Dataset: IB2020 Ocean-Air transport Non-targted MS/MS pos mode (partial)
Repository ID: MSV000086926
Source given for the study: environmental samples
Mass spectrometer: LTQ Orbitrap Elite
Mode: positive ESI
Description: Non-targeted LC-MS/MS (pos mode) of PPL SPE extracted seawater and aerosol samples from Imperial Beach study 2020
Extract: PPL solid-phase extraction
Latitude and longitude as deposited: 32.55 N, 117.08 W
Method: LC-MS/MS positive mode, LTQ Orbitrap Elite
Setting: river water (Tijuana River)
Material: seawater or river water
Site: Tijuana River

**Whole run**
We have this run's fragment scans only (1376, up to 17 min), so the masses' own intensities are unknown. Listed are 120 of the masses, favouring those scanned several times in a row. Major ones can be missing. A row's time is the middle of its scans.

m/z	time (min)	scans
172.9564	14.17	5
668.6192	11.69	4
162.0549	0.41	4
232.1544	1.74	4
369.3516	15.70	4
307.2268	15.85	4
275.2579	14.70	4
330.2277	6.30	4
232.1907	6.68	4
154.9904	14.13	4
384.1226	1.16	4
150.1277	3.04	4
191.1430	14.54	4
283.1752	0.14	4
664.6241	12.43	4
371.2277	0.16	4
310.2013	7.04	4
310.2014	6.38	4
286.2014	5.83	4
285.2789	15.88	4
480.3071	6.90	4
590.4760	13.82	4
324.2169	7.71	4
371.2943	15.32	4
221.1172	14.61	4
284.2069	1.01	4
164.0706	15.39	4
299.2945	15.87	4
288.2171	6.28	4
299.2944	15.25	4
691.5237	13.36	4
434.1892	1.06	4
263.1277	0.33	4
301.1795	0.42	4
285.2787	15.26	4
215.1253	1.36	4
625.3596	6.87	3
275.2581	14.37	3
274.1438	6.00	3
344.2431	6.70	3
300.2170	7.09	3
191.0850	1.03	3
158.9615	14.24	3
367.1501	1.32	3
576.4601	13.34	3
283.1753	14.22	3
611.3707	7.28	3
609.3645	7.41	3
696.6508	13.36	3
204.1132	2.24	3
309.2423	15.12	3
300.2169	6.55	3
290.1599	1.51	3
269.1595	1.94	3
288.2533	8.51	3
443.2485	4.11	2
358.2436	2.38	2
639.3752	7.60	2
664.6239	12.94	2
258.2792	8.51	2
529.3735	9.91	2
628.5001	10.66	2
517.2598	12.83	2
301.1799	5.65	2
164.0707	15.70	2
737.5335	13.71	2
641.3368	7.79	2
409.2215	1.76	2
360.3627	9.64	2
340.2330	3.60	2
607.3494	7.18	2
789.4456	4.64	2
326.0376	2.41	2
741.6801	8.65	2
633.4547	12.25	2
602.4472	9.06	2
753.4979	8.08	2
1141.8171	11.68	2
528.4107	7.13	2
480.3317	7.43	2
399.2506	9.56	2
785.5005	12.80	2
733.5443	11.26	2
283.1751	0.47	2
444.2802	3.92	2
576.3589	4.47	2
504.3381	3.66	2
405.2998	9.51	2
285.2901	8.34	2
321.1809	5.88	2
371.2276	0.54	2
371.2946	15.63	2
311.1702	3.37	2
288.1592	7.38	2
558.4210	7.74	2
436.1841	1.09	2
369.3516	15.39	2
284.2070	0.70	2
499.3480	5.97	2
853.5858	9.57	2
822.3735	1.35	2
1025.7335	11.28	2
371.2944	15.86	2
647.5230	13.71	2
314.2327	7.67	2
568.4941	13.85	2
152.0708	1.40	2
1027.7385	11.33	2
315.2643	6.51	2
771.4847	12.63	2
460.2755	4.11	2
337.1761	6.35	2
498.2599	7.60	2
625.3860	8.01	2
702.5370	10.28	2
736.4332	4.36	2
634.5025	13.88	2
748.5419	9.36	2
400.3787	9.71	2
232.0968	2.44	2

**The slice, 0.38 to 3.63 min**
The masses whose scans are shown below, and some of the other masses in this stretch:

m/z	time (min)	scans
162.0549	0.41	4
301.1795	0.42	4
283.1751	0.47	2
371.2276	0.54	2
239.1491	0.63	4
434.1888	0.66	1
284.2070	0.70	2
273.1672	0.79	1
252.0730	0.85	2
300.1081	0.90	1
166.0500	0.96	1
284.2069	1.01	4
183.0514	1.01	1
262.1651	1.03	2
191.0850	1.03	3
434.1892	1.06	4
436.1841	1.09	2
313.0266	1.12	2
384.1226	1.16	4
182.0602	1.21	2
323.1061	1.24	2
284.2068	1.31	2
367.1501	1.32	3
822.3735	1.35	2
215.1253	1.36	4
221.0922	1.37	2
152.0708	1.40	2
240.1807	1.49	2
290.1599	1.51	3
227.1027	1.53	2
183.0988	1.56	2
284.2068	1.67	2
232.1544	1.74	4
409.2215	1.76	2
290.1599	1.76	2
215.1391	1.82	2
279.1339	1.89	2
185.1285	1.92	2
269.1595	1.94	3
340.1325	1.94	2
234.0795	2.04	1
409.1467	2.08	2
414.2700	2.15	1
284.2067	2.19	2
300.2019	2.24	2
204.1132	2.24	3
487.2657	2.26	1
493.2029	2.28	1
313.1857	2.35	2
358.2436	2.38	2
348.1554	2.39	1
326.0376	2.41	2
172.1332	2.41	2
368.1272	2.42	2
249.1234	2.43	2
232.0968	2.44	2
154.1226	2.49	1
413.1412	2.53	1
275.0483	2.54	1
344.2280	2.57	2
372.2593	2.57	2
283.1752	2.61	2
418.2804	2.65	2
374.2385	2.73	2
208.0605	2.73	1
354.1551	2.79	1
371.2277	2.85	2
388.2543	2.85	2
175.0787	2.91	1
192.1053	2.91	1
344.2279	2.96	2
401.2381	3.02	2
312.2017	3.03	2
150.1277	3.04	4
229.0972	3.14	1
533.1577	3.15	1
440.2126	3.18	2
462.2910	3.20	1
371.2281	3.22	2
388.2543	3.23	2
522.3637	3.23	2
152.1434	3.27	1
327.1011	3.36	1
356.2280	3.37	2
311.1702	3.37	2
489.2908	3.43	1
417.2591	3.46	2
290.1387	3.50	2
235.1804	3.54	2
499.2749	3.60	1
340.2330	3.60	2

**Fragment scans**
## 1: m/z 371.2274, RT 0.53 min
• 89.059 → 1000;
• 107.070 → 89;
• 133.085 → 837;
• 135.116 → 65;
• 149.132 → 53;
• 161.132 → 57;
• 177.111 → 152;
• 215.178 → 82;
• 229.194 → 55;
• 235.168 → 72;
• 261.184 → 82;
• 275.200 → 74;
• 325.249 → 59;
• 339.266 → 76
Fragments: 133.085 C6H13O3+, 89.059 C4H9O2+. Likely Octaethylene glycol, OCCOCCOCCOCCOCCOCCOCCOCCO or a close isomer (C16H34O9, [M+H]+). (p = 0.88).
Possible structures for C16H34O9 [M+H]+ (probability):
  Octaethylene glycol, OCCOCCOCCOCCOCCOCCOCCOCCO, p=44%
  something else, p=56%

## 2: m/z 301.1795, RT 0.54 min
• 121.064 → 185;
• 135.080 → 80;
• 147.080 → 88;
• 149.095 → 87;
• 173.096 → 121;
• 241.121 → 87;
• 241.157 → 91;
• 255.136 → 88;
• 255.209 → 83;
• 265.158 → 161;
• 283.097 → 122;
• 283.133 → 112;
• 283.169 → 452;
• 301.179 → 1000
Mass differences fit 2 H2O to 265.158, C2H6O to 255.136, C2H4O2 to 241.157. Peaks explained: 265.158 C19H21O+, 241.157 C17H21O+, 173.096 C12H13O+, 121.064 C8H9O+. Ion formula C19H25O3+; adduct and structure open. (p = 1.00).
Possible structures for C19H24O3 [M+H]+ (probability):
  CC12C=CC(=O)C=C1CCC1C2C(O)CC2(C)C(=O)CCC12, p=12%
  Testolactone, CC12CCC3C(CCC4=CC(=O)C=CC43C)C1CCC(=O)O2, p=5%
  something else, p=83%

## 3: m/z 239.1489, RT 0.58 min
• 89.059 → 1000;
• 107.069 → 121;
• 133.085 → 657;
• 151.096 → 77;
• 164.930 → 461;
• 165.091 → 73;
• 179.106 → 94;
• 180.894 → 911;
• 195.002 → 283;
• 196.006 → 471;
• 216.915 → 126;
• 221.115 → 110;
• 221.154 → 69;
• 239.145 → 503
Fragments with one fitting formula: 151.096 C6H15O4+, 133.085 C6H13O3+, 107.069 C4H11O3+, 89.059 C4H9O2+. Commonly read as 133.085 (polyethylene glycol unit), 89.059 (polyethylene glycol unit), though other structures fit. No formula scored well. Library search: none.

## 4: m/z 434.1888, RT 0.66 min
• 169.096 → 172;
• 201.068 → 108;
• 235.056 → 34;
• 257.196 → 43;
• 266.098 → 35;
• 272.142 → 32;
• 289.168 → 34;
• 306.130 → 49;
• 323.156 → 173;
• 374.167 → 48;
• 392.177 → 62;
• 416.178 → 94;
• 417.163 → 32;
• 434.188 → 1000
Mass differences fit C2H2O to 392.177, C2H4O2 to 374.167. Fragments with one fitting formula: 169.096 C8H13N2O2+. Candidate ion formulas, none certain: C25H28N3O2S+, score 0.25. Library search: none.

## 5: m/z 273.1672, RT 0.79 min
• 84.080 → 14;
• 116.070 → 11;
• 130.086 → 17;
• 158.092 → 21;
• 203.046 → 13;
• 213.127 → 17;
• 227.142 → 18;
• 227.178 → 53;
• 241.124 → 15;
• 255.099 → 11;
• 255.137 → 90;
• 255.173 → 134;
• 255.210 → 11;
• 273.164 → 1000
Fragments with one fitting formula: 158.092 C6H12N3O2+, 84.080 C5H10N+. No formula scored well. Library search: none.

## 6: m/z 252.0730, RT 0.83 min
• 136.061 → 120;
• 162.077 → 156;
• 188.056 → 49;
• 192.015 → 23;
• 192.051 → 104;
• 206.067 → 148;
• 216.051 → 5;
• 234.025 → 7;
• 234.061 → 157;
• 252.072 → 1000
Mass differences fit H2O to 234.061, CH2O2 to 206.067, C2H4O2 to 192.051, CH2O2 + H2O to 188.056. Peaks explained: 234.061 C9H8N5O3+, 206.067 C8H8N5O2+, 162.077 C7H8N5+. Tentatively 2-(9H-purin-6-ylamino)butanedioic acid, O=C(O)CC(Nc1ncnc2[nH]cnc12)C(=O)O (C9H9N5O4, [M+H]+). (p = 0.69). Likely class: Carboxylic acids and derivatives.
Possible structures for C9H9N5O4 [M+H]+ (probability):
  2-(9H-purin-6-ylamino)butanedioic acid, O=C(O)CC(Nc1ncnc2[nH]cnc12)C(=O)O, p=69%
  something else, p=31%

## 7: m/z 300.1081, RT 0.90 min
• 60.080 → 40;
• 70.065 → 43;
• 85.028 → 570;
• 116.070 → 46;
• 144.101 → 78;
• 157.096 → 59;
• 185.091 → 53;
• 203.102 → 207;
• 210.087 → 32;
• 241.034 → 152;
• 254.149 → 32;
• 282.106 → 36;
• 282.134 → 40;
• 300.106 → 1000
Mass differences fit C3H9N to 241.034. Fragment formulas: 241.034 C10H9O7+, 144.101 C7H14NO2+, 85.028 C4H5O2+. Ion C13H18NO7+, likely [M+H]+ of C13H17NO7; structure open. (p = 0.87).
Possible structures for C13H17NO7 [M+H]+ (probability):
  C[N+](C)(C)CC(CC(=O)[O-])OC(=O)c1ccc(C(=O)O)o1 (in silico), p=12%
  C[N+](C)(C)CC(CC(=O)[O-])OC(=O)c1cocc1C(=O)O (in silico), p=6%
  something else, p=82%

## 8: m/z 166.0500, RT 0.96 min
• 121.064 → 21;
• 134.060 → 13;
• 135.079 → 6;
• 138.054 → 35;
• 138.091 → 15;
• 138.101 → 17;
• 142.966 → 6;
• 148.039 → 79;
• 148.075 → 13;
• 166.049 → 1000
Mass differences fit H2O to 148.039, CO to 138.054. Fragment formulas: 148.039 C8H6NO2+, 138.054 C7H8NO2+. Ion formula probably C8H8NO3+. (p = 0.89).
Possible structures for C8H7NO3 [M+H]+ (probability):
  Formylanthranilic acid, O=CNc1ccccc1C(=O)O, p=6%
  2-Hydroxy-4H-benzo[1,4]oxazin-3-one, O=C1Nc2ccccc2OC1O, p=4%
  something else, p=90%

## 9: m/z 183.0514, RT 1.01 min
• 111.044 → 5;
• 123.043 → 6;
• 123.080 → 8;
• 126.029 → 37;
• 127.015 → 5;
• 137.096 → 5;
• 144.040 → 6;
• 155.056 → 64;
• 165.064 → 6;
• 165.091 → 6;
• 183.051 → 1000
Mass differences fit CO to 155.056. Assigned product ions: 155.056 C5H7N4O2+, 144.040 C4H6N3O3+, 126.029 C4H4N3O2+. Tentatively 1-methyluric acid, Cn1c(=O)[nH]c2[nH]c(=O)[nH]c2c1=O (C6H6N4O3, [M+H]+). (p = 0.66).
Possible structures for C6H6N4O3 [M+H]+ (probability):
  1-methyluric acid, Cn1c(=O)[nH]c2[nH]c(=O)[nH]c2c1=O, p=66%
  3,5,6,8-tetrahydro-1H-imidazo[4,5-d]diazepine-2,4,7-trione, O=C1Cc2[nH]c(=O)[nH]c2C(=O)NN1, p=4%
  something else, p=30%

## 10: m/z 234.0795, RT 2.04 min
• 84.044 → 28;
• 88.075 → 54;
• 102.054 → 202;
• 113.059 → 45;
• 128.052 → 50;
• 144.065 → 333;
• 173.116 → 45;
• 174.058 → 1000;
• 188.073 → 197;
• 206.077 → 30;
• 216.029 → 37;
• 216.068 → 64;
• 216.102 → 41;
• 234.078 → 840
Ion formula probably C9H16NO4S+. (p = 0.81).
Possible structures for C9H15NO4S [M+H]+ (probability):
  2-(diacetylamino)-4-methylsulfanylbutanoic acid, CSCCC(C(=O)O)N(C(C)=O)C(C)=O, p=10%
  something else, p=90%

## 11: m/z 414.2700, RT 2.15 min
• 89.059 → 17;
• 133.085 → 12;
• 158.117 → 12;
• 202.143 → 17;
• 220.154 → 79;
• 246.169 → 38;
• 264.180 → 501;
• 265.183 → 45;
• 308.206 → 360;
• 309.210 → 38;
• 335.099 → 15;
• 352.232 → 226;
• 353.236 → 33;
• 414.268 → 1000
Fragments: 352.232 C16H34NO7+, 308.206 C14H30NO6+, 264.180 C12H26NO5+, 220.154 C10H22NO4+. Ion C18H40NO9+, likely [M+H]+ of C18H39NO9; structure open. (p = 0.95)

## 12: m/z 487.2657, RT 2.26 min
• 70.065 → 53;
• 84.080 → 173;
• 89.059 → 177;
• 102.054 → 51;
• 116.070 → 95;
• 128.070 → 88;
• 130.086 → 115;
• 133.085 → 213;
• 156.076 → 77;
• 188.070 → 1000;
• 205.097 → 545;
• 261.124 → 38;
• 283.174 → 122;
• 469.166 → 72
Fragments with one fitting formula: 133.085 C6H13O3+, 130.086 C6H12NO2+, 116.070 C5H10NO2+, 89.059 C4H9O2+, 84.080 C5H10N+. Commonly read as 133.085 (polyethylene glycol unit), 89.059 (polyethylene glycol unit), 84.080 (lysine or pipecolate immonium), though other structures fit. No formula scored well. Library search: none.

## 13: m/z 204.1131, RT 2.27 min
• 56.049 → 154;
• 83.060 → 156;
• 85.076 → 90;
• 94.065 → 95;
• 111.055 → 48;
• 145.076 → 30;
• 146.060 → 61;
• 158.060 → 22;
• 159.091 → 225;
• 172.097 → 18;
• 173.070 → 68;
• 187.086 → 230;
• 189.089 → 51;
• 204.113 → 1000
Neutral losses: H3N (ammonia) to 187.086. C11H13N3O, seen as [M+H]+. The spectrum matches 4-Aminoantipyrine, c1(=O)c(N)c(C)n(C)n1-c1ccccc1 (MSI level 2).

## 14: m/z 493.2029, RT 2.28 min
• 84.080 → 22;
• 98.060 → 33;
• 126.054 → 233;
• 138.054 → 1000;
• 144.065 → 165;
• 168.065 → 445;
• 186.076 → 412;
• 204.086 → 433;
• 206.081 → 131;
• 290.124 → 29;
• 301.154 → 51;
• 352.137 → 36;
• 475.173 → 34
Assigned ions: 204.086 C8H14NO5+, 186.076 C8H12NO4+, 168.065 C8H10NO3+, 144.065 C6H10NO3+, 138.054 C7H8NO2+, 126.054 C6H8NO2+. Ion C20H33N2O12+, likely [M+H]+ of C20H32N2O12; structure open. (p = 0.92)

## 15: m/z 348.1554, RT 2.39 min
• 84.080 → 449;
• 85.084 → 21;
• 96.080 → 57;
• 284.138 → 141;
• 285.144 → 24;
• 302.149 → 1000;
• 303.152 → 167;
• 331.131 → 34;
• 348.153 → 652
Assigned product ions: 302.149 C16H20N3O3+, 284.138 C16H18N3O2+, 84.080 C5H10N+. Ion C17H22N3O5+, likely [M+H]+ of C17H21N3O5; structure open. (p = 0.90)

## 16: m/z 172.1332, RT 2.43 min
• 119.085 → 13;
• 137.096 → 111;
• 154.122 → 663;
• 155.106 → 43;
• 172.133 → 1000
The precursor loses H3N (ammonia) to 155.106, H2O (water) to 154.122. Putatively gabapentin (C9H17NO2, [M+H]+): NCC1(CC(=O)O)CCCCC1

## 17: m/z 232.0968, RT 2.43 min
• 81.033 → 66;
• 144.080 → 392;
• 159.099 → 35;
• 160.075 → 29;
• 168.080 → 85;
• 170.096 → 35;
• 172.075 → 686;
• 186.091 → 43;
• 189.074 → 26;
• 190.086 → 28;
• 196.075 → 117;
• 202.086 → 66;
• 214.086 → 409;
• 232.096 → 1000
Assigned ions: 214.086 C13H12NO2+, 172.075 C11H10NO+, 144.080 C10H10N+. Ion formula C13H14NO3+; adduct and structure open. (p = 0.99)

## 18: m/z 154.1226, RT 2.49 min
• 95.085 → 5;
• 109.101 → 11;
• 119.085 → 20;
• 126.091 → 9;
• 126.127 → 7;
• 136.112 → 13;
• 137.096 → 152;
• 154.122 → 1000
Comes out with scan 16, and the two masses fit one molecule, C9H17NO2, as [M+H]+ there and [M+H-H2O]+ here. So this ion is probably C9H16NO+.

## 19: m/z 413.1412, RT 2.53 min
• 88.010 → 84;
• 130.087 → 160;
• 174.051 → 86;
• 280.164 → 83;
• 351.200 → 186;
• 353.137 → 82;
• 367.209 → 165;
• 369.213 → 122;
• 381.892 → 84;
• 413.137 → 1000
Ion formula C15H21N6O8+; adduct and structure open. This scan alone may not settle the call.

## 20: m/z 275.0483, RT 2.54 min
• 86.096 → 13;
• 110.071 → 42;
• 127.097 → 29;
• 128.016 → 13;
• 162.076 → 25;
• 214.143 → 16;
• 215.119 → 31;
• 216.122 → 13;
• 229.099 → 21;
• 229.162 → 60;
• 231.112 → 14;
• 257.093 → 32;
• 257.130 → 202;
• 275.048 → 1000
No formula scored well. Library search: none.

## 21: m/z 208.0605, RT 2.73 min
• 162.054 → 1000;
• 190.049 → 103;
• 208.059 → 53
Fragment formulas: 190.049 C10H8NO3+, 162.054 C9H8NO2+. Ion C10H10NO4+, likely [M+H]+ of C10H9NO4; structure open. (p = 0.97).
Possible structures for C10H9NO4 [M+H]+ (probability):
  2-(6-hydroxy-2-oxo-1,3-dihydroindol-3-yl)acetic acid, O=C(O)CC1C(=O)Nc2cc(O)ccc21, p=10%
  2-(5-hydroxy-2-oxo-1,3-dihydroindol-3-yl)acetic acid, O=C(O)CC1C(=O)Nc2ccc(O)cc21 (in silico), p=4%
  something else, p=86%

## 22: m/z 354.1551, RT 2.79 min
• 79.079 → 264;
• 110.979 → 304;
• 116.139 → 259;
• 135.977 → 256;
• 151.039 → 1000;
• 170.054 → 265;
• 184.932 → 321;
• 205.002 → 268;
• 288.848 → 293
Ion formula C17H24NO7+; adduct and structure open. This scan alone may not settle the call.

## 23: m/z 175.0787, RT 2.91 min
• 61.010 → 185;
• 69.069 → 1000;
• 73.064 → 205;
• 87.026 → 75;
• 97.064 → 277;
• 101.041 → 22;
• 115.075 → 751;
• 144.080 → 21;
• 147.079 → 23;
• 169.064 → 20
Fragment formulas: 115.075 C6H11O2+, 97.064 C6H9O+, 73.064 C4H9O+, 69.069 C5H9+. Ion formula C8H15O2S+; adduct and structure open. (p = 0.99)

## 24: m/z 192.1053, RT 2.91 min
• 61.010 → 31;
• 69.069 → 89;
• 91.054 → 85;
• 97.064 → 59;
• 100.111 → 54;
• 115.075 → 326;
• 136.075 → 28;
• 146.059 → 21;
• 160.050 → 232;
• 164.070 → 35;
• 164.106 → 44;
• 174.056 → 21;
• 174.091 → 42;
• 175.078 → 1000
Peaks explained: 175.078 C8H15O2S+, 115.075 C6H11O2+, 69.069 C5H9+. Ion formula C8H18NO2S+; adduct and structure open. (p = 0.99)

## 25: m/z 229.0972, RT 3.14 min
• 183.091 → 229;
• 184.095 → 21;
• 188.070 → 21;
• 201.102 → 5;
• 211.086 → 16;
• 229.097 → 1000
Peaks explained: 211.086 C13H11N2O+, 188.070 C11H10NO2+, 183.091 C12H11N2+. Ion formula probably C13H13N2O2+. (p = 0.76).
Possible structures for C13H12N2O2 [M+H]+ (probability):
  CC1=NC(C(=O)O)Cc2c1[nH]c1ccccc21, p=32%
  something else, p=68%

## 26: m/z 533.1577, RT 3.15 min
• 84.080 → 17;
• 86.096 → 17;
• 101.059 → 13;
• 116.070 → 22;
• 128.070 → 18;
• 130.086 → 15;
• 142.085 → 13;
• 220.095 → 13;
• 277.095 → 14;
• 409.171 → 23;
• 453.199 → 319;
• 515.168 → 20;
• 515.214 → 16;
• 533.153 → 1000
Mass differences fit SO3 to 453.199. Fragments with one fitting formula: 128.070 C6H10NO2+, 116.070 C5H10NO2+, 86.096 C5H12N+, 84.080 C5H10N+. No formula scored well. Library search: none.

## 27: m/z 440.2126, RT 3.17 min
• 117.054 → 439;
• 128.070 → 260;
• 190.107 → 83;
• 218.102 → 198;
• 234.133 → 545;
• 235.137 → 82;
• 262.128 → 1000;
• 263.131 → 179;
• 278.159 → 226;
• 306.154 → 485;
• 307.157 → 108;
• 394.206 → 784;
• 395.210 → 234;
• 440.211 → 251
Assigned ions: 394.206 C17H32NO9+, 306.154 C13H24NO7+, 262.128 C11H20NO6+, 234.133 C10H20NO5+. Ion C18H34NO11+, likely [M+H]+ of C18H33NO11; structure open. (p = 0.93) Likely class: Carboxylic acids and derivatives.

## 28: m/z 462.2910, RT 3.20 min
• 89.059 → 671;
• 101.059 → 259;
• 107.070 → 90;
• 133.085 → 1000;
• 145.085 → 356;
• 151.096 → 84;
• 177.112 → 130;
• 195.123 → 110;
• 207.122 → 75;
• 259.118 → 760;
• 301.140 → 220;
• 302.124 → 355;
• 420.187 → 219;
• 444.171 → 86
Ion C19H44NO11+, likely [M+NH4]+ of C19H40O11; structure open. This scan alone may not settle the call. (p = 0.92).
Possible structures for C19H40O11 [M+NH4]+ (probability):
  OCCOCCOCCOCCOCC(O)COCCOCCOCCOCCO (in silico), p=5%
  OCCOCCOCCOCCOCCOCC(O)COCCOCCOCCO (in silico), p=5%
  something else, p=90%

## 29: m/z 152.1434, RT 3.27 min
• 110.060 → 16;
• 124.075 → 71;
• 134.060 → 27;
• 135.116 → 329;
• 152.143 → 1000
Ion formula C10H18N+; adduct and structure open. (p = 1.00)

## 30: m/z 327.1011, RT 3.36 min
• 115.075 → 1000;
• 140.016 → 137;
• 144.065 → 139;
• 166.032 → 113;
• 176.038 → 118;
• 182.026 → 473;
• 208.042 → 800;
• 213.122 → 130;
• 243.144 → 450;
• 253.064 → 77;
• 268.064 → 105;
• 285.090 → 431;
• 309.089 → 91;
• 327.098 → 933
Assigned ions: 285.090 C12H17N2O4S+, 208.042 C10H10NO2S+, 182.026 C8H8NO2S+, 144.065 C6H10NO3+, 140.016 C6H6NOS+, 115.075 C6H11O2+. Ion C14H19N2O5S+, likely [M+H]+ of C14H18N2O5S; structure open. (p = 0.95).
Possible structures for C14H18N2O5S [M+H]+ (probability):
  COC(=O)C(CSc1cc(NC(C)=O)ccc1O)NC(C)=O (in silico), p=20%
  something else, p=80%

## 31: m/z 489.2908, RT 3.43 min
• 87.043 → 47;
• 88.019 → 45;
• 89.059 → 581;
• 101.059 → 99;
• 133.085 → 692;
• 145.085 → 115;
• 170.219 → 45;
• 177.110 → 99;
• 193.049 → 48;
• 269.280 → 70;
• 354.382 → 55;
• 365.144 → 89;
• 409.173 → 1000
Ion formula probably C21H45O12+. This scan alone may not settle the call. (p = 0.71).
Possible structures for C21H44O12 [M+H]+ (probability):
  OCCOCCOCC(COCCOCCO)(COCCOCCO)COCCOCCO, p=30%
  OCCOCCOCCOCC(COCCOCCOCCO)OCCOCCOCCO, p=3%
  something else, p=67%

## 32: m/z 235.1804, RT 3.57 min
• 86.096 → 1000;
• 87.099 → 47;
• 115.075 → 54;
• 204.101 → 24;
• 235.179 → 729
Ion C14H23N2O+, likely [M+H]+ of C14H22N2O; structure open. This scan alone may not settle the call. (p = 0.93)

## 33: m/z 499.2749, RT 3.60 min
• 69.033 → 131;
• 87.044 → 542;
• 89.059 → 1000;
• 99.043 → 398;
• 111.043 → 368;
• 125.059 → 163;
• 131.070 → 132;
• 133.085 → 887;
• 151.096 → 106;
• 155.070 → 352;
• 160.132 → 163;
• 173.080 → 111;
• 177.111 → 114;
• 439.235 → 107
Fragments: 155.070 C8H11O3+, 133.085 C6H13O3+, 111.043 C6H7O2+, 99.043 C5H7O2+, 89.059 C4H9O2+, 87.044 C4H7O2+. Ion C22H43O12+, likely [M+H]+ of C22H42O12; structure open. (p = 0.91).
Possible structures for C22H42O12 [M+H]+ (probability):
  OCCOCCOCCOCCOC1COC2C(OCCOCCOCCOCCO)COC12, p=43%
  O=C(CCCCC(=O)OCCOCCOCCOCCO)OCCOCCOCCOCCO, p=11%
  something else, p=46%

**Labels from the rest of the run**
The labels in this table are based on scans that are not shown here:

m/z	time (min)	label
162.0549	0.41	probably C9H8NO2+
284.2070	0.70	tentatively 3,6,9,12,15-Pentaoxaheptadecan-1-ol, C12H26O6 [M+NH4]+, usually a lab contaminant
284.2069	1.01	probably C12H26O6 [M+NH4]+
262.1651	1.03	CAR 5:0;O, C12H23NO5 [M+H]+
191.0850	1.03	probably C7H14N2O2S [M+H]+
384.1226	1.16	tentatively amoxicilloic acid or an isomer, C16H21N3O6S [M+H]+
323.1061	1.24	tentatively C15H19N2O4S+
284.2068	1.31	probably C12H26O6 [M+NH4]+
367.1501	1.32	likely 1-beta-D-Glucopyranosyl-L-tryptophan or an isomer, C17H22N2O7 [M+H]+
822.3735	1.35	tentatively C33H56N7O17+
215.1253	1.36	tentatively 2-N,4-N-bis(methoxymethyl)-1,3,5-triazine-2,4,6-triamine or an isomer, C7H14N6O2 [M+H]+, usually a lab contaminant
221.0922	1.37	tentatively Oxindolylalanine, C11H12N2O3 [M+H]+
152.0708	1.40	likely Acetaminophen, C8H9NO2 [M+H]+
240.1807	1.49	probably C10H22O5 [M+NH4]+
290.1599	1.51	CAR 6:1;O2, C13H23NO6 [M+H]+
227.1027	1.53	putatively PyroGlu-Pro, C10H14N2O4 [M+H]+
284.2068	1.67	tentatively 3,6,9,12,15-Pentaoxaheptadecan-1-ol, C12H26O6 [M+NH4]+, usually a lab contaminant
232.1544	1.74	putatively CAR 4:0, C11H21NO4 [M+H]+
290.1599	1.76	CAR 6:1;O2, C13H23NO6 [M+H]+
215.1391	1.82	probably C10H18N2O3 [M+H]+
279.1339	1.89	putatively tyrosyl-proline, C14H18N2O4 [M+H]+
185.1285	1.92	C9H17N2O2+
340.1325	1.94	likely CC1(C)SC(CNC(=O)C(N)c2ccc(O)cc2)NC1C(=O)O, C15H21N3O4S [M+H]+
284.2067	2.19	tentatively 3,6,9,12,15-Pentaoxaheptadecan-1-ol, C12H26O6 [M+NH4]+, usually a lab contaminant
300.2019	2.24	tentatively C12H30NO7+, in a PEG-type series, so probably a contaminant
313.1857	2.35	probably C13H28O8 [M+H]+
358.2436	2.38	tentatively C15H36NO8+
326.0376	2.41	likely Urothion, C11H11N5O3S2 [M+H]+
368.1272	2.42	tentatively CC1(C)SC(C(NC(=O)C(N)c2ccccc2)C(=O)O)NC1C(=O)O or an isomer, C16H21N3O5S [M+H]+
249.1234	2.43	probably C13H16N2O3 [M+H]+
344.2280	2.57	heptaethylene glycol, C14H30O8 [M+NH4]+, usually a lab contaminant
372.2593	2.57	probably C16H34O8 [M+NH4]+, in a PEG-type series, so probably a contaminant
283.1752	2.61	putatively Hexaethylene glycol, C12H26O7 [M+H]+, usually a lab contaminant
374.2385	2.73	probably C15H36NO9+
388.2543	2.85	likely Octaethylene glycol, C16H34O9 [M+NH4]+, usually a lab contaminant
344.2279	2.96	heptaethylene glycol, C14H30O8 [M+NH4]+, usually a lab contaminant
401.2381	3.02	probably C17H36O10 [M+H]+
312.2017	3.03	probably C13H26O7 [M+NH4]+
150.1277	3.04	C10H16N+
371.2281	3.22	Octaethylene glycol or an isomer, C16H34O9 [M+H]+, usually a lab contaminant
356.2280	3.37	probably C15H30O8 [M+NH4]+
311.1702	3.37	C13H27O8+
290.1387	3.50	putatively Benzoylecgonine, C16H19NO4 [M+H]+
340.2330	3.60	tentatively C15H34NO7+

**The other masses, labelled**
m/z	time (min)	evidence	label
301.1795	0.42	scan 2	C19H25O3+
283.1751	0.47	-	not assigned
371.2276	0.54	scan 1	likely Octaethylene glycol or an isomer, C16H34O9 [M+H]+, usually a lab contaminant
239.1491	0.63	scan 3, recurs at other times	not assigned (perhaps background, or a peak's tail)
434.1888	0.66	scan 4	not assigned
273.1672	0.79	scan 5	not assigned
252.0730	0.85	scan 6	tentatively 2-(9H-purin-6-ylamino)butanedioic acid, C9H9N5O4 [M+H]+
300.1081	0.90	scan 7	probably C13H17NO7 [M+H]+
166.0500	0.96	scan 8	tentatively C8H8NO3+
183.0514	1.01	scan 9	tentatively 1-methyluric acid, C6H6N4O3 [M+H]+
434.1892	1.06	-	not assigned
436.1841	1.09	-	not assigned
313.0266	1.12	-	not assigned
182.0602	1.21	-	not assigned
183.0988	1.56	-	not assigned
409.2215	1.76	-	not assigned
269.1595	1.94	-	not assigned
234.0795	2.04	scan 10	tentatively C9H16NO4S+
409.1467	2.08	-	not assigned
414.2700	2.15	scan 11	probably C18H39NO9 [M+H]+
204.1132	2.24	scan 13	putatively 4-Aminoantipyrine, C11H13N3O [M+H]+
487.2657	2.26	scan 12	not assigned
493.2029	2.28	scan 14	probably C20H32N2O12 [M+H]+
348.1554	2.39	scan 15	probably C17H21N3O5 [M+H]+
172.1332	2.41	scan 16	putatively gabapentin, C9H17NO2 [M+H]+
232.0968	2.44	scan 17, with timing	probably [M+H-NH3]+ of the molecule that gives 249.1234 (C13H16N2O3)
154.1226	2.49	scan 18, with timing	probably [M+H-H2O]+ of the molecule that gives 172.1332 (putatively gabapentin)
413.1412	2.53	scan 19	probably C15H21N6O8+
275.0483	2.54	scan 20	not assigned
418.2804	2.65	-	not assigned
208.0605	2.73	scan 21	probably C10H9NO4 [M+H]+
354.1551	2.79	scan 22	probably C17H24NO7+
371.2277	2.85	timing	probably [M+H]+ of the molecule that gives 388.2543 (likely Octaethylene glycol), usually a lab contaminant
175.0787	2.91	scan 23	C8H15O2S+
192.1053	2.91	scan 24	C8H18NO2S+
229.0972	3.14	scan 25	tentatively C13H13N2O2+
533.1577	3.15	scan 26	not assigned
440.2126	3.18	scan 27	probably C18H33NO11 [M+H]+
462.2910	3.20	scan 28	probably C19H40O11 [M+NH4]+
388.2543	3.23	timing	probably [M+NH4]+ of the molecule that gives 371.2281 (Octaethylene glycol or an isomer), usually a lab contaminant
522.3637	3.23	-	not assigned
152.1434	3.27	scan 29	C10H18N+
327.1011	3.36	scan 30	probably C14H18N2O5S [M+H]+
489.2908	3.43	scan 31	tentatively C21H45O12+
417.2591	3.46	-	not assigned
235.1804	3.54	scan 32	probably C14H22N2O [M+H]+
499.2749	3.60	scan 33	probably C22H42O12 [M+H]+

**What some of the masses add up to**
- At 2.41 min, 2 masses probably come from one molecule, putatively gabapentin (C9H17NO2): 172.1332 [M+H]+ and 154.1226 [M+H-H2O]+.
- At 2.43 min, 2 masses probably come from one molecule, C13H16N2O3: 249.1234 [M+H]+ and 232.0968 [M+H-NH3]+.
- At 2.85 min, 2 masses probably come from one molecule, likely Octaethylene glycol (C16H34O9), usually a lab contaminant: 388.2543 [M+NH4]+ and 371.2277 [M+H]+.
- At 3.22 min, 2 masses probably come from one molecule, Octaethylene glycol or an isomer (C16H34O9), usually a lab contaminant: 371.2281 [M+H]+ and 388.2543 [M+NH4]+.